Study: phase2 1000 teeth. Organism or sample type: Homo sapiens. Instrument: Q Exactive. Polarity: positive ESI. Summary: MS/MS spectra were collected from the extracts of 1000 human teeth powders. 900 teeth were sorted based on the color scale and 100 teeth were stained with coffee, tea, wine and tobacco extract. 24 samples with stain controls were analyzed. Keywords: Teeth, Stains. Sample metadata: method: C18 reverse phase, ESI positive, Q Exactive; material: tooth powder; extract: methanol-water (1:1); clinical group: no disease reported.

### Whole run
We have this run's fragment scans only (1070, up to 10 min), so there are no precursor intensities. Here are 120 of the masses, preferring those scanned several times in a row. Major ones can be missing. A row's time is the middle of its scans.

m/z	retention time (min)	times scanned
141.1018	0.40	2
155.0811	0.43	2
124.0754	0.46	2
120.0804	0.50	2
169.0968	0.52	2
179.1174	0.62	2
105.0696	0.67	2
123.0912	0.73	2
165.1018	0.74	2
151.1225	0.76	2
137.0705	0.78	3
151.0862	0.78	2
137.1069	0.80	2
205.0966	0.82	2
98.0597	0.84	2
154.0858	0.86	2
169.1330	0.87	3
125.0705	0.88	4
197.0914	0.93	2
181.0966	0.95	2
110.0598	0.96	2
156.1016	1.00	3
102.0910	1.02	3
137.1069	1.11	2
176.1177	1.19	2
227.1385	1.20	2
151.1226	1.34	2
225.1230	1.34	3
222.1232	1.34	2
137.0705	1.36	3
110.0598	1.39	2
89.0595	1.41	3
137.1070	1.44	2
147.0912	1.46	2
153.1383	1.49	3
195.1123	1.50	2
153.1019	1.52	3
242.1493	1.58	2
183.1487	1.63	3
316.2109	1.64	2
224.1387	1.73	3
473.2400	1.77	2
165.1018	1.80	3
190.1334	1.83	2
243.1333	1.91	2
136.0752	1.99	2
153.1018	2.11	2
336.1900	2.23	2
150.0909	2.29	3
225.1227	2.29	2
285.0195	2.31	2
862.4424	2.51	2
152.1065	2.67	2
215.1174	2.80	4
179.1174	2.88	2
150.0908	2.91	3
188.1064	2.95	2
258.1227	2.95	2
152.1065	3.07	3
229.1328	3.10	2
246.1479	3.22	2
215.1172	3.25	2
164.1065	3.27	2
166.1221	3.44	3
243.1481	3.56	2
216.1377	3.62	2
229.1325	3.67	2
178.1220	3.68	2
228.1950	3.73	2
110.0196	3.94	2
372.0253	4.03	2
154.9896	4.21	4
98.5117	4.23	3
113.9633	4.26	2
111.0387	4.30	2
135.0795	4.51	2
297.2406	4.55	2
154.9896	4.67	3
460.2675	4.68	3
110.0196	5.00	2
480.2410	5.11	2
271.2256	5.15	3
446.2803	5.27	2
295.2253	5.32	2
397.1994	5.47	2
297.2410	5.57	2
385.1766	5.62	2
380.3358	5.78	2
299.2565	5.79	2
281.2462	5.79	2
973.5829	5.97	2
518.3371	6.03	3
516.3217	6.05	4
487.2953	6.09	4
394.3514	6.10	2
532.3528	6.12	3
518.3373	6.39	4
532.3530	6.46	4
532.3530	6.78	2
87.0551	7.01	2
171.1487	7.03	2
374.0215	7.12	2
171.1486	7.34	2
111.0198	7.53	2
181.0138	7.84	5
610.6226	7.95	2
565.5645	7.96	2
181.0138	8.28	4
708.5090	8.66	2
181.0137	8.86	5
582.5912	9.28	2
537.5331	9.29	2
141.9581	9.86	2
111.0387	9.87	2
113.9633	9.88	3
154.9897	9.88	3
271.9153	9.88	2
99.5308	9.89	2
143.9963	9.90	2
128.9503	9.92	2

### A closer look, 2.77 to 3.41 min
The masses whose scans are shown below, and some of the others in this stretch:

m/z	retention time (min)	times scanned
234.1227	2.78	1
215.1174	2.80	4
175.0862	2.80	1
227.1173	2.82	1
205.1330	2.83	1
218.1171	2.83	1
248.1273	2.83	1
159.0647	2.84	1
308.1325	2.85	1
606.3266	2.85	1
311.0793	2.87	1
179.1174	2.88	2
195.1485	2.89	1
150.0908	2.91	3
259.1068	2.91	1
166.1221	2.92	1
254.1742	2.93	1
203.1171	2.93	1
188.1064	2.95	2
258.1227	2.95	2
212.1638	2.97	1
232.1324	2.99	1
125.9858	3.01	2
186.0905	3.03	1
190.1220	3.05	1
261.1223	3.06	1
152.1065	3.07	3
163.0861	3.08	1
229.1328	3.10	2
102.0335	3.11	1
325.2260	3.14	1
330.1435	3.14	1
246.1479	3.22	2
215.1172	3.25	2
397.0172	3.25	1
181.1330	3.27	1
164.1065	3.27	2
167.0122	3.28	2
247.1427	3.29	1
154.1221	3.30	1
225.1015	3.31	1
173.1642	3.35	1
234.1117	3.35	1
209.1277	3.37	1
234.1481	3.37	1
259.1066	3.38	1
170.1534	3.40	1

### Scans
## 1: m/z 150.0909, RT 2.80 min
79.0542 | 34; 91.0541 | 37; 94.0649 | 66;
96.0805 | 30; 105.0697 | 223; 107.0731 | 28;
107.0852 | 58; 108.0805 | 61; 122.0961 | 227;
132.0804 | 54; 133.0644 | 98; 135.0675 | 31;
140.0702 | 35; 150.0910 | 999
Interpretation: The ion is C9H12NO+. Estimated probability 1.00.
Peak formulas, by exact mass:
150.0910 C9H12NO+ precursor
133.0644 C9H9O+ loss of NH3
132.0804 C9H10N+ loss of H2O
122.0961 C8H12N+ loss of CO
108.0805 C7H10N+ loss of C2H2O
107.0852 C8H11+ loss of HNCO
105.0697 C8H9+ loss of CH3NO
96.0805 C6H10N+ loss of C3H2O
94.0649 C6H8N+ loss of C3H4O
91.0541 C7H7+ loss of C2H5NO
79.0542 C6H7+ loss of C3H5NO

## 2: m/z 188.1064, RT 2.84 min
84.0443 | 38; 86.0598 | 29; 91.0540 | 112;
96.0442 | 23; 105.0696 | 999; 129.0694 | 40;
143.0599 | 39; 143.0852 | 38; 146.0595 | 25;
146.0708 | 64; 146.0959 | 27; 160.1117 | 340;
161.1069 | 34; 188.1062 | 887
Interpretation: The ion is C12H14NO+. Estimated probability 0.99.
Peak formulas, by exact mass:
188.1062 C12H14NO+ precursor
160.1117 C11H14N+ loss of CO
129.0694 C10H9+ loss of C2H5NO
105.0696 C8H9+ loss of C4H5NO
91.0540 C7H7+ loss of C5H7NO

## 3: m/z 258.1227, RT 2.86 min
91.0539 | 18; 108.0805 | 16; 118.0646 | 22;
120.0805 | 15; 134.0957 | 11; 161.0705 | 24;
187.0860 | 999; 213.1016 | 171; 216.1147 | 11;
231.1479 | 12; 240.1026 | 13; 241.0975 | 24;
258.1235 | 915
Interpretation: C14H16N3O2+; most likely C14H15N3O2 as [M+H]+. No structure assigned. Estimated probability 0.78.
Peak formulas, by exact mass:
258.1235 C14H16N3O2+ precursor
213.1016 C13H13N2O+ loss of CH3NO
187.0860 C11H11N2O+ loss of C3H5NO

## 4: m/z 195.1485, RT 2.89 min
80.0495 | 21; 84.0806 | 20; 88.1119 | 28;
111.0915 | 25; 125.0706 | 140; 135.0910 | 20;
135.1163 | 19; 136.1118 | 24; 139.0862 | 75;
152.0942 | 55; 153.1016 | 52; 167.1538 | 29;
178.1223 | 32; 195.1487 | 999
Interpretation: The ion is C11H19N2O+. Estimated probability 0.99.
Peak formulas, by exact mass:
195.1487 C11H19N2O+ precursor
178.1223 C11H16NO+ loss of NH3
167.1538 C10H19N2+ loss of CO
153.1016 C8H13N2O+ loss of C3H6
152.0942 C8H12N2O+•
139.0862 C7H11N2O+ loss of C4H8
136.1118 C9H14N+ loss of C2H5NO
135.1163 C10H15+ loss of CH4N2O
135.0910 C8H11N2+ loss of C3H8O
125.0706 C6H9N2O+ loss of C5H10
111.0915 C6H11N2+ loss of C5H8O
88.1119 C5H14N+ loss of C6H5NO
84.0806 C5H10N+ loss of C6H9NO
80.0495 C5H6N+ loss of C6H13NO

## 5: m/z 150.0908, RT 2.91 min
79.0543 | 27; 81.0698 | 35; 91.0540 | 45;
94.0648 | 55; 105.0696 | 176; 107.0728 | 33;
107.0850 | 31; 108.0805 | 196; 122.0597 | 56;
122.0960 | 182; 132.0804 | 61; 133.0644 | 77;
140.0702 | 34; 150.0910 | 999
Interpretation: The ion is C9H12NO+. Estimated probability 1.00.
Peak formulas, by exact mass:
150.0910 C9H12NO+ precursor
133.0644 C9H9O+ loss of NH3
132.0804 C9H10N+ loss of H2O
122.0960 C8H12N+ loss of CO
122.0597 C7H8NO+ loss of C2H4
108.0805 C7H10N+ loss of C2H2O
107.0850 C8H11+ loss of HNCO
105.0696 C8H9+ loss of CH3NO
94.0648 C6H8N+ loss of C3H4O
91.0540 C7H7+ loss of C2H5NO
81.0698 C6H9+ loss of C3H3NO
79.0543 C6H7+ loss of C3H5NO

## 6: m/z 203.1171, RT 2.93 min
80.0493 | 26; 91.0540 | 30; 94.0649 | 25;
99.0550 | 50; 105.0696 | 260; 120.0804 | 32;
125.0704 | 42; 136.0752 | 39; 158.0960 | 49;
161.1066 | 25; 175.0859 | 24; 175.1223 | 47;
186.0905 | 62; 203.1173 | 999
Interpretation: The ion is C12H15N2O+. Estimated probability 0.99.
Peak formulas, by exact mass:
203.1173 C12H15N2O+ precursor
186.0905 C12H12NO+ loss of NH3
175.1223 C11H15N2+ loss of CO
175.0859 C10H11N2O+ loss of C2H4
161.1066 C10H13N2+ loss of C2H2O
158.0960 C11H12N+ loss of CH3NO
136.0752 C8H10NO+ loss of C4H5N
125.0704 C6H9N2O+ loss of C6H6
120.0804 C8H10N+ loss of C4H5NO
105.0696 C8H9+ loss of C4H6N2O
99.0550 C4H7N2O+ loss of C8H8
94.0649 C6H8N+ loss of C6H7NO
91.0540 C7H7+ loss of C5H8N2O
80.0493 C5H6N+ loss of C7H9NO

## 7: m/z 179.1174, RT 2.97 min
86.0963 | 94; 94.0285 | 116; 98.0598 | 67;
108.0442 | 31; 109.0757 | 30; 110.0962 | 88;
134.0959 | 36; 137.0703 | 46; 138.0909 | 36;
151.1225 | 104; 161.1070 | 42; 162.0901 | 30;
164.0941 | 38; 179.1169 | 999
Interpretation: The ion is C10H15N2O+. Estimated probability 0.99.
Peak formulas, by exact mass:
179.1169 C10H15N2O+ precursor
164.0941 C9H12N2O+•
162.0901 C10H12NO+ loss of NH3
161.1070 C10H13N2+ loss of H2O
151.1225 C9H15N2+ loss of CO
138.0909 C8H12NO+ loss of C2H3N
137.0703 C7H9N2O+ loss of C3H6
134.0959 C9H12N+ loss of CH3NO
110.0962 C7H12N+ loss of C3H3NO
109.0757 C6H9N2+ loss of C4H6O
108.0442 C6H6NO+ loss of C4H9N
98.0598 C5H8NO+ loss of C5H7N
94.0285 C5H4NO+ loss of C5H11N
86.0963 C5H12N+ loss of C5H3NO

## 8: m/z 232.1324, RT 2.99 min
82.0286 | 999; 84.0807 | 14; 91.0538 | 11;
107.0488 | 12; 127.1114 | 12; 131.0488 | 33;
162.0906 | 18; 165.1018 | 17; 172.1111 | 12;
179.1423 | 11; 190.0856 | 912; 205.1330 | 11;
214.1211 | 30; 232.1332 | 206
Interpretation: The ion is C14H18NO2+. Estimated probability 0.99.
Peak formulas, by exact mass:
232.1332 C14H18NO2+ precursor
190.0856 C11H12NO2+ loss of C3H6
82.0286 C4H4NO+ loss of C10H14O

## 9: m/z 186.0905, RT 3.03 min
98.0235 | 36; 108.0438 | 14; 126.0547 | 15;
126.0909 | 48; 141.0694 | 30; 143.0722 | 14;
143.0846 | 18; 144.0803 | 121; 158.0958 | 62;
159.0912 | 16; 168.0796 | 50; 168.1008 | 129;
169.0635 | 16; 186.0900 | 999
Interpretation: The ion is C12H12NO+. Estimated probability 0.99.
Peak formulas, by exact mass:
186.0900 C12H12NO+ precursor
169.0635 C12H9O+ loss of NH3
168.0796 C12H10N+ loss of H2O
158.0958 C11H12N+ loss of CO
144.0803 C10H10N+ loss of C2H2O
143.0846 C11H11+ loss of HNCO
143.0722 C10H9N+•
141.0694 C11H9+ loss of CH3NO
108.0438 C6H6NO+ loss of C6H6

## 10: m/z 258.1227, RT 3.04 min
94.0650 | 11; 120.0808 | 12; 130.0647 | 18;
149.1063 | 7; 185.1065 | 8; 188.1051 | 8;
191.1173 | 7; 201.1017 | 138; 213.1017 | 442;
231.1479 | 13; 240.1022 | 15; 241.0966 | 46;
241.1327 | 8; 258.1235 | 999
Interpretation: The ion is C14H16N3O2+. Estimated probability 0.99.
Peak formulas, by exact mass:
258.1235 C14H16N3O2+ precursor
241.0966 C14H13N2O2+ loss of NH3
213.1017 C13H13N2O+ loss of CH3NO
201.1017 C12H13N2O+ loss of C2H3NO

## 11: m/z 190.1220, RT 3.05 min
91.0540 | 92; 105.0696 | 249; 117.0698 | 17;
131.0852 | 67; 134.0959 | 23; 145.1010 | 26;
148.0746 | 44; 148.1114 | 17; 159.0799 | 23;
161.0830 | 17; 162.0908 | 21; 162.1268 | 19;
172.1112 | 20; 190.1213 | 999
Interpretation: C12H16NO+; most likely C12H15NO as [M+H]+. No structure assigned. Estimated probability 0.87.
Peak formulas, by exact mass:
190.1213 C12H16NO+ precursor
172.1112 C12H14N+ loss of H2O
162.1268 C11H16N+ loss of CO
162.0908 C10H12NO+ loss of C2H4
159.0799 C11H11O+ loss of CH5N
148.1114 C10H14N+ loss of C2H2O
148.0746 C9H10NO+ loss of C3H6
145.1010 C11H13+ loss of CH3NO
134.0959 C9H12N+ loss of C3H4O
131.0852 C10H11+ loss of C2H5NO
117.0698 C9H9+ loss of C3H7NO
105.0696 C8H9+ loss of C4H7NO
91.0540 C7H7+ loss of C5H9NO

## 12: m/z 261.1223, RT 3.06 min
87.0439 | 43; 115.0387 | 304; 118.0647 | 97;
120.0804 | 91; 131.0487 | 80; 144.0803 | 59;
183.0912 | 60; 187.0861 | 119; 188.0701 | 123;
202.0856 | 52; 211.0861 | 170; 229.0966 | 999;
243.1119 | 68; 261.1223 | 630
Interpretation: The ion is C14H17N2O3+. Estimated probability 1.00.
Peak formulas, by exact mass:
261.1223 C14H17N2O3+ precursor
243.1119 C14H15N2O2+ loss of H2O
229.0966 C13H13N2O2+ loss of CH4O
211.0861 C13H11N2O+
202.0856 C12H12NO2+ loss of C2H5NO
188.0701 C11H10NO2+ loss of C3H7NO
187.0861 C11H11N2O+ loss of C3H6O2
183.0912 C12H11N2+ loss of C2H6O3
144.0803 C10H10N+ loss of C4H7NO3
131.0487 C9H7O+ loss of C5H10N2O2
120.0804 C8H10N+ loss of C6H7NO3
118.0647 C8H8N+ loss of C6H9NO3
115.0387 C5H7O3+ loss of C9H10N2
87.0439 C4H7O2+ loss of C10H10N2O

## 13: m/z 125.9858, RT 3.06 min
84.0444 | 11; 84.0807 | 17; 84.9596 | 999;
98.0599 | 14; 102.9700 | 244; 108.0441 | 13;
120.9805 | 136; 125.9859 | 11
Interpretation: Probably not a sample metabolite as such: calcium adduct ion, CaC3H4NO2+. Estimated probability 0.65.

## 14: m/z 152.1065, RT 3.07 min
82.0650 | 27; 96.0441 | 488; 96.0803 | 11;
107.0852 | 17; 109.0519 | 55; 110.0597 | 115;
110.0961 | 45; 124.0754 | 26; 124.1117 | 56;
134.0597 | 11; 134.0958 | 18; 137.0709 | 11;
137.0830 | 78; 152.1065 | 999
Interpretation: The ion is C9H14NO+. Estimated probability 1.00.
Peak formulas, by exact mass:
152.1065 C9H14NO+ precursor
137.0830 C8H11NO+•
124.1117 C8H14N+ loss of CO
124.0754 C7H10NO+ loss of C2H4
110.0961 C7H12N+ loss of C2H2O
110.0597 C6H8NO+ loss of C3H6
109.0519 C6H7NO+•
96.0441 C5H6NO+ loss of C4H8
82.0650 C5H8N+ loss of C4H6O

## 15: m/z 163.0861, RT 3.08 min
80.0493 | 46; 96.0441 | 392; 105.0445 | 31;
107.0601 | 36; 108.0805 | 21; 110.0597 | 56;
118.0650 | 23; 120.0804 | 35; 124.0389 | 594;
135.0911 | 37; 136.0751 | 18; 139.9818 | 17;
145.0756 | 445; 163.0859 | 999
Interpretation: C9H11N2O+; most likely C9H10N2O as [M+H]+. No structure assigned. Estimated probability 0.77. Class: Pyridines and derivatives.
Peak formulas, by exact mass:
163.0859 C9H11N2O+ precursor
145.0756 C9H9N2+ loss of H2O
135.0911 C8H11N2+ loss of CO
120.0804 C8H10N+ loss of HNCO
110.0597 C6H8NO+ loss of C3H3N
107.0601 C6H7N2+ loss of C3H4O
105.0445 C6H5N2+ loss of C3H6O
96.0441 C5H6NO+ loss of C4H5N
80.0493 C5H6N+ loss of C4H5NO

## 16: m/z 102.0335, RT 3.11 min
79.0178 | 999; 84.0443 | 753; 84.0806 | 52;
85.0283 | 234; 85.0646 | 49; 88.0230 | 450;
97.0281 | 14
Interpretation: Not annotated.

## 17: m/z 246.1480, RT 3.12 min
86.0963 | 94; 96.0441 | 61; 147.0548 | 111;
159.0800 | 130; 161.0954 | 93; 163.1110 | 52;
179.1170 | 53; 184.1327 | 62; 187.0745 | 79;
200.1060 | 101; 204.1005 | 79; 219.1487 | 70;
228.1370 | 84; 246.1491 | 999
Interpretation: The ion is C15H20NO2+. Estimated probability 0.98.
Peak formulas, by exact mass:
246.1491 C15H20NO2+ precursor
228.1370 C15H18NO+ loss of H2O
204.1005 C12H14NO2+ loss of C3H6
200.1060 C13H14NO+ loss of C2H6O
187.0745 C12H11O2+ loss of C3H9N
163.1110 C11H15O+ loss of C4H5NO
161.0954 C11H13O+ loss of C4H7NO
159.0800 C11H11O+ loss of C4H9NO
96.0441 C5H6NO+ loss of C10H14O
86.0963 C5H12N+ loss of C10H8O2

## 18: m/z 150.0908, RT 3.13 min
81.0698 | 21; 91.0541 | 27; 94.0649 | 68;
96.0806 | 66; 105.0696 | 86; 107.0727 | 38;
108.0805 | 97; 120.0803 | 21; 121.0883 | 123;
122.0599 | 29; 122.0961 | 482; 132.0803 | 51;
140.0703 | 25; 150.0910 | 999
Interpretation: The ion is C9H12NO+. Estimated probability 1.00.
Peak formulas, by exact mass:
150.0910 C9H12NO+ precursor
132.0803 C9H10N+ loss of H2O
122.0961 C8H12N+ loss of CO
122.0599 C7H8NO+ loss of C2H4
121.0883 C8H11N+•
120.0803 C8H10N+ loss of CH2O
108.0805 C7H10N+ loss of C2H2O
105.0696 C8H9+ loss of CH3NO
96.0806 C6H10N+ loss of C3H2O
94.0649 C6H8N+ loss of C3H4O
91.0541 C7H7+ loss of C2H5NO
81.0698 C6H9+ loss of C3H3NO

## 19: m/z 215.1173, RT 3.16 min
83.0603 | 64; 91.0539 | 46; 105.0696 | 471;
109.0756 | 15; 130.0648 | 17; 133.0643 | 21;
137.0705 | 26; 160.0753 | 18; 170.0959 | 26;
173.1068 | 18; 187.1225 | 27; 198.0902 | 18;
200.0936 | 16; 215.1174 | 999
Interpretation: C13H15N2O+; most likely C13H14N2O as [M+H]+. No structure assigned. Estimated probability 0.86.
Peak formulas, by exact mass:
215.1174 C13H15N2O+ precursor
187.1225 C12H15N2+ loss of CO
170.0959 C12H12N+ loss of CH3NO
137.0705 C7H9N2O+ loss of C6H6
133.0643 C9H9O+ loss of C4H6N2
105.0696 C8H9+ loss of C5H6N2O
91.0539 C7H7+ loss of C6H8N2O
83.0603 C4H7N2+ loss of C9H8O

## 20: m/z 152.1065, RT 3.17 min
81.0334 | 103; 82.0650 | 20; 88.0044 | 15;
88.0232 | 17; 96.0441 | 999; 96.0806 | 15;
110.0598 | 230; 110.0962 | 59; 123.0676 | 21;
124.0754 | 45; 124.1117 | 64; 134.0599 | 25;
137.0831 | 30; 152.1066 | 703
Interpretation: The ion is C9H14NO+. Estimated probability 1.00.
Peak formulas, by exact mass:
152.1066 C9H14NO+ precursor
124.1117 C8H14N+ loss of CO
124.0754 C7H10NO+ loss of C2H4
110.0962 C7H12N+ loss of C2H2O
110.0598 C6H8NO+ loss of C3H6
96.0441 C5H6NO+ loss of C4H8
81.0334 C5H5O+ loss of C4H9N

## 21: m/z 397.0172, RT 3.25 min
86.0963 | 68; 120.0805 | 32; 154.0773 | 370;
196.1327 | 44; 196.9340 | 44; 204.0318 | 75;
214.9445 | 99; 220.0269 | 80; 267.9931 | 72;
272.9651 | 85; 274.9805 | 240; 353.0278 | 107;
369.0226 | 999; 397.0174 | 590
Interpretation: Precursor loses CO to 369.0226, CO2 to 353.0278. Small ions: 86.0963 C5H12N+.

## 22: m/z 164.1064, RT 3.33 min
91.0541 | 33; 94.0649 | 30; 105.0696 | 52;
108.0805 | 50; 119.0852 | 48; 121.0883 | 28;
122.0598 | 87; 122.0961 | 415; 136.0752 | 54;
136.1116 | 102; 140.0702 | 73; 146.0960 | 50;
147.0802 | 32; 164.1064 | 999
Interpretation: C10H14NO+; most likely C10H13NO as [M+H]+. No structure assigned. Estimated probability 0.78.
Peak formulas, by exact mass:
164.1064 C10H14NO+ precursor
147.0802 C10H11O+ loss of NH3
146.0960 C10H12N+ loss of H2O
136.1116 C9H14N+ loss of CO
136.0752 C8H10NO+ loss of C2H4
122.0961 C8H12N+ loss of C2H2O
122.0598 C7H8NO+ loss of C3H6
119.0852 C9H11+ loss of CH3NO
108.0805 C7H10N+ loss of C3H4O
105.0696 C8H9+ loss of C2H5NO
94.0649 C6H8N+ loss of C4H6O
91.0541 C7H7+ loss of C3H7NO

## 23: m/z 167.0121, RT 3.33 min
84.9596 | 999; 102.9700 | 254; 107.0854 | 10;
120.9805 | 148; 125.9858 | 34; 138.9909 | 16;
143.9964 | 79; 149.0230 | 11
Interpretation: Likely inorganic or metal-containing ion. Estimated probability 0.80.

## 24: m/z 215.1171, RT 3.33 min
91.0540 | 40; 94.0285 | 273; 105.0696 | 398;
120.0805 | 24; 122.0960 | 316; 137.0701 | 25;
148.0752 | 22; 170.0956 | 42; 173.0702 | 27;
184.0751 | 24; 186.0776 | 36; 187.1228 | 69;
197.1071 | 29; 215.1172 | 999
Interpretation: C13H15N2O+; most likely C13H14N2O as [M+H]+. No structure assigned. Estimated probability 0.81.
Peak formulas, by exact mass:
215.1172 C13H15N2O+ precursor
197.1071 C13H13N2+ loss of H2O
187.1228 C12H15N2+ loss of CO
184.0751 C12H10NO+ loss of CH5N
173.0702 C10H9N2O+ loss of C3H6
170.0956 C12H12N+ loss of CH3NO
148.0752 C9H10NO+ loss of C4H5N
137.0701 C7H9N2O+ loss of C6H6
122.0960 C8H12N+ loss of C5H3NO
120.0805 C8H10N+ loss of C5H5NO
105.0696 C8H9+ loss of C5H6N2O
94.0285 C5H4NO+ loss of C8H11N
91.0540 C7H7+ loss of C6H8N2O

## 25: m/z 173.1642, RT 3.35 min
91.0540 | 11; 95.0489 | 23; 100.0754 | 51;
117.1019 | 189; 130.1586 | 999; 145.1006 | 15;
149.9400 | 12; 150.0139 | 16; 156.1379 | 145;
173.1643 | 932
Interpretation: C9H21N2O+; most likely C9H20N2O as [M+H]+. No structure assigned. Estimated probability 0.99. Class: Organic carbonic acids and derivatives.
Structure candidates for C9H20N2O [M+H]+, most likely first:
1,1-dibutylurea, CCCCN(CCCC)C(N)=O, p=0.46
none of these, p=0.54
Peak formulas, by exact mass:
173.1643 C9H21N2O+ precursor
156.1379 C9H18NO+ loss of NH3
130.1586 C8H20N+ loss of HNCO
117.1019 C5H13N2O+ loss of C4H8
100.0754 C5H10NO+ loss of C4H11N

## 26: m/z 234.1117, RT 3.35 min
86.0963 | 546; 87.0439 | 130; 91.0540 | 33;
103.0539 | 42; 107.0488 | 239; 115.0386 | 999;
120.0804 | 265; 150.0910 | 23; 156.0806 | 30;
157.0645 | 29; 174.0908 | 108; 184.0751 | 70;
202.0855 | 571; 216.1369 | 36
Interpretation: The ion is C13H16NO3+. Estimated probability 0.99.
Structure candidates for C13H15NO3 [M+H]+, most likely first:
methyl 4-(2,3-dihydroindol-1-yl)-4-oxobutanoate, COC(=O)CCC(=O)N1CCc2ccccc21, p=0.18
COC(=O)CCC(=O)NC=Cc1ccccc1 (in silico), p=0.06
none of these, p=0.76
Peak formulas, by exact mass:
202.0855 C12H12NO2+ loss of CH4O
184.0751 C12H10NO+
174.0908 C11H12NO+ loss of C2H4O2
120.0804 C8H10N+ loss of C5H6O3
115.0386 C5H7O3+ loss of C8H9N
107.0488 C7H7O+ loss of C6H9NO2
103.0539 C8H7+ loss of C5H9NO3
87.0439 C4H7O2+ loss of C9H9NO
86.0963 C5H12N+ loss of C8H4O3

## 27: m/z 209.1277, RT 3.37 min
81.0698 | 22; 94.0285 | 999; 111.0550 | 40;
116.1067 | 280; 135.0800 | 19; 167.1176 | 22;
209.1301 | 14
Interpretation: The ion is C11H17N2O2+. Estimated probability 1.00.
Peak formulas, by exact mass:
209.1301 C11H17N2O2+ precursor
116.1067 C6H14NO+ loss of C5H3NO
111.0550 C5H7N2O+ loss of C6H10O
94.0285 C5H4NO+ loss of C6H13NO

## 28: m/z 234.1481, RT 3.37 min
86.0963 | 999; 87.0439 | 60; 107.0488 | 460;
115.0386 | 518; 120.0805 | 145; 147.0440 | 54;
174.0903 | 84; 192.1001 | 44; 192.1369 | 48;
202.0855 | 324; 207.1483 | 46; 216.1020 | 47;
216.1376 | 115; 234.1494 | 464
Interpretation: The ion is C14H20NO2+. Estimated probability 1.00.
Peak formulas, by exact mass:
234.1494 C14H20NO2+ precursor
216.1376 C14H18NO+ loss of H2O
192.1369 C12H18NO+ loss of C2H2O
174.0903 C11H12NO+ loss of C3H8O
147.0440 C9H7O2+ loss of C5H13N
120.0805 C8H10N+ loss of C6H10O2
107.0488 C7H7O+ loss of C7H13NO
87.0439 C4H7O2+ loss of C10H13N
86.0963 C5H12N+ loss of C9H8O2

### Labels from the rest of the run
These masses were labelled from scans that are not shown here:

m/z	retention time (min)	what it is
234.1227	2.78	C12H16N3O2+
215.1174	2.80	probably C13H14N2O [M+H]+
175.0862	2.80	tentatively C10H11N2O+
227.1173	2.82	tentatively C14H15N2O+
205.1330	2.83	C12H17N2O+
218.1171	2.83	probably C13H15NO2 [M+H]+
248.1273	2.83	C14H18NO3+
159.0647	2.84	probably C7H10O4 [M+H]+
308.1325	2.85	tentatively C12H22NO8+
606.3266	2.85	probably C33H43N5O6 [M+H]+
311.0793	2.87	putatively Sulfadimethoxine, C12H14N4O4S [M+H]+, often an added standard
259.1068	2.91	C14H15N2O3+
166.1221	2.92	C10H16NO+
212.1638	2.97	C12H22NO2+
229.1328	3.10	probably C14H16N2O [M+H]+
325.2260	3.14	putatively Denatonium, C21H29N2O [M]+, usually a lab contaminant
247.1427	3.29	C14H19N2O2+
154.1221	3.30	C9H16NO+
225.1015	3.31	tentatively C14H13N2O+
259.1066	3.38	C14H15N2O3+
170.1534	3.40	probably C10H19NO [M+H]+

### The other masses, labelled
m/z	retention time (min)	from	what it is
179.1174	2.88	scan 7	C10H15N2O+
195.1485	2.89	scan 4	C11H19N2O+
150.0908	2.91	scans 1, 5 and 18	C9H12NO+
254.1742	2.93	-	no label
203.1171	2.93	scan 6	C12H15N2O+
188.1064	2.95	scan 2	C12H14NO+
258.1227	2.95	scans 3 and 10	probably C14H15N3O2 [M+H]+
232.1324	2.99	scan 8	C14H18NO2+
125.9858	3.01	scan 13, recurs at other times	probably a calcium adduct ion (perhaps background, or a peak's tail)
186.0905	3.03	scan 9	C12H12NO+
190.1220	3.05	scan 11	probably C12H15NO [M+H]+
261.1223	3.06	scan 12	C14H17N2O3+
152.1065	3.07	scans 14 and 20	C9H14NO+
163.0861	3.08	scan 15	probably C9H10N2O [M+H]+
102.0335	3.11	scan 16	no label
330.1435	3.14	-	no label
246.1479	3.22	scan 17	C15H20NO2+
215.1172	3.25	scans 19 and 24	probably C13H14N2O [M+H]+
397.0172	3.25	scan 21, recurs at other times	no label (perhaps background, or a peak's tail)
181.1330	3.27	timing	probably [M+NH4]+ of the molecule that gives 164.1065 (C10H13NO)
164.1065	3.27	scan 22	probably C10H13NO [M+H]+
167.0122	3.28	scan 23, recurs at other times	probably an inorganic or metal-containing ion (perhaps background, or a peak's tail)
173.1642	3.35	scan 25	probably C9H20N2O [M+H]+
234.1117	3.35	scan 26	C13H16NO3+
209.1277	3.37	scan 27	C11H17N2O2+
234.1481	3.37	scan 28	C14H20NO2+

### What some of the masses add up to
- At 3.27 min, 2 masses probably come from one molecule, C10H13NO: 164.1065 [M+H]+ and 181.1330 [M+NH4]+.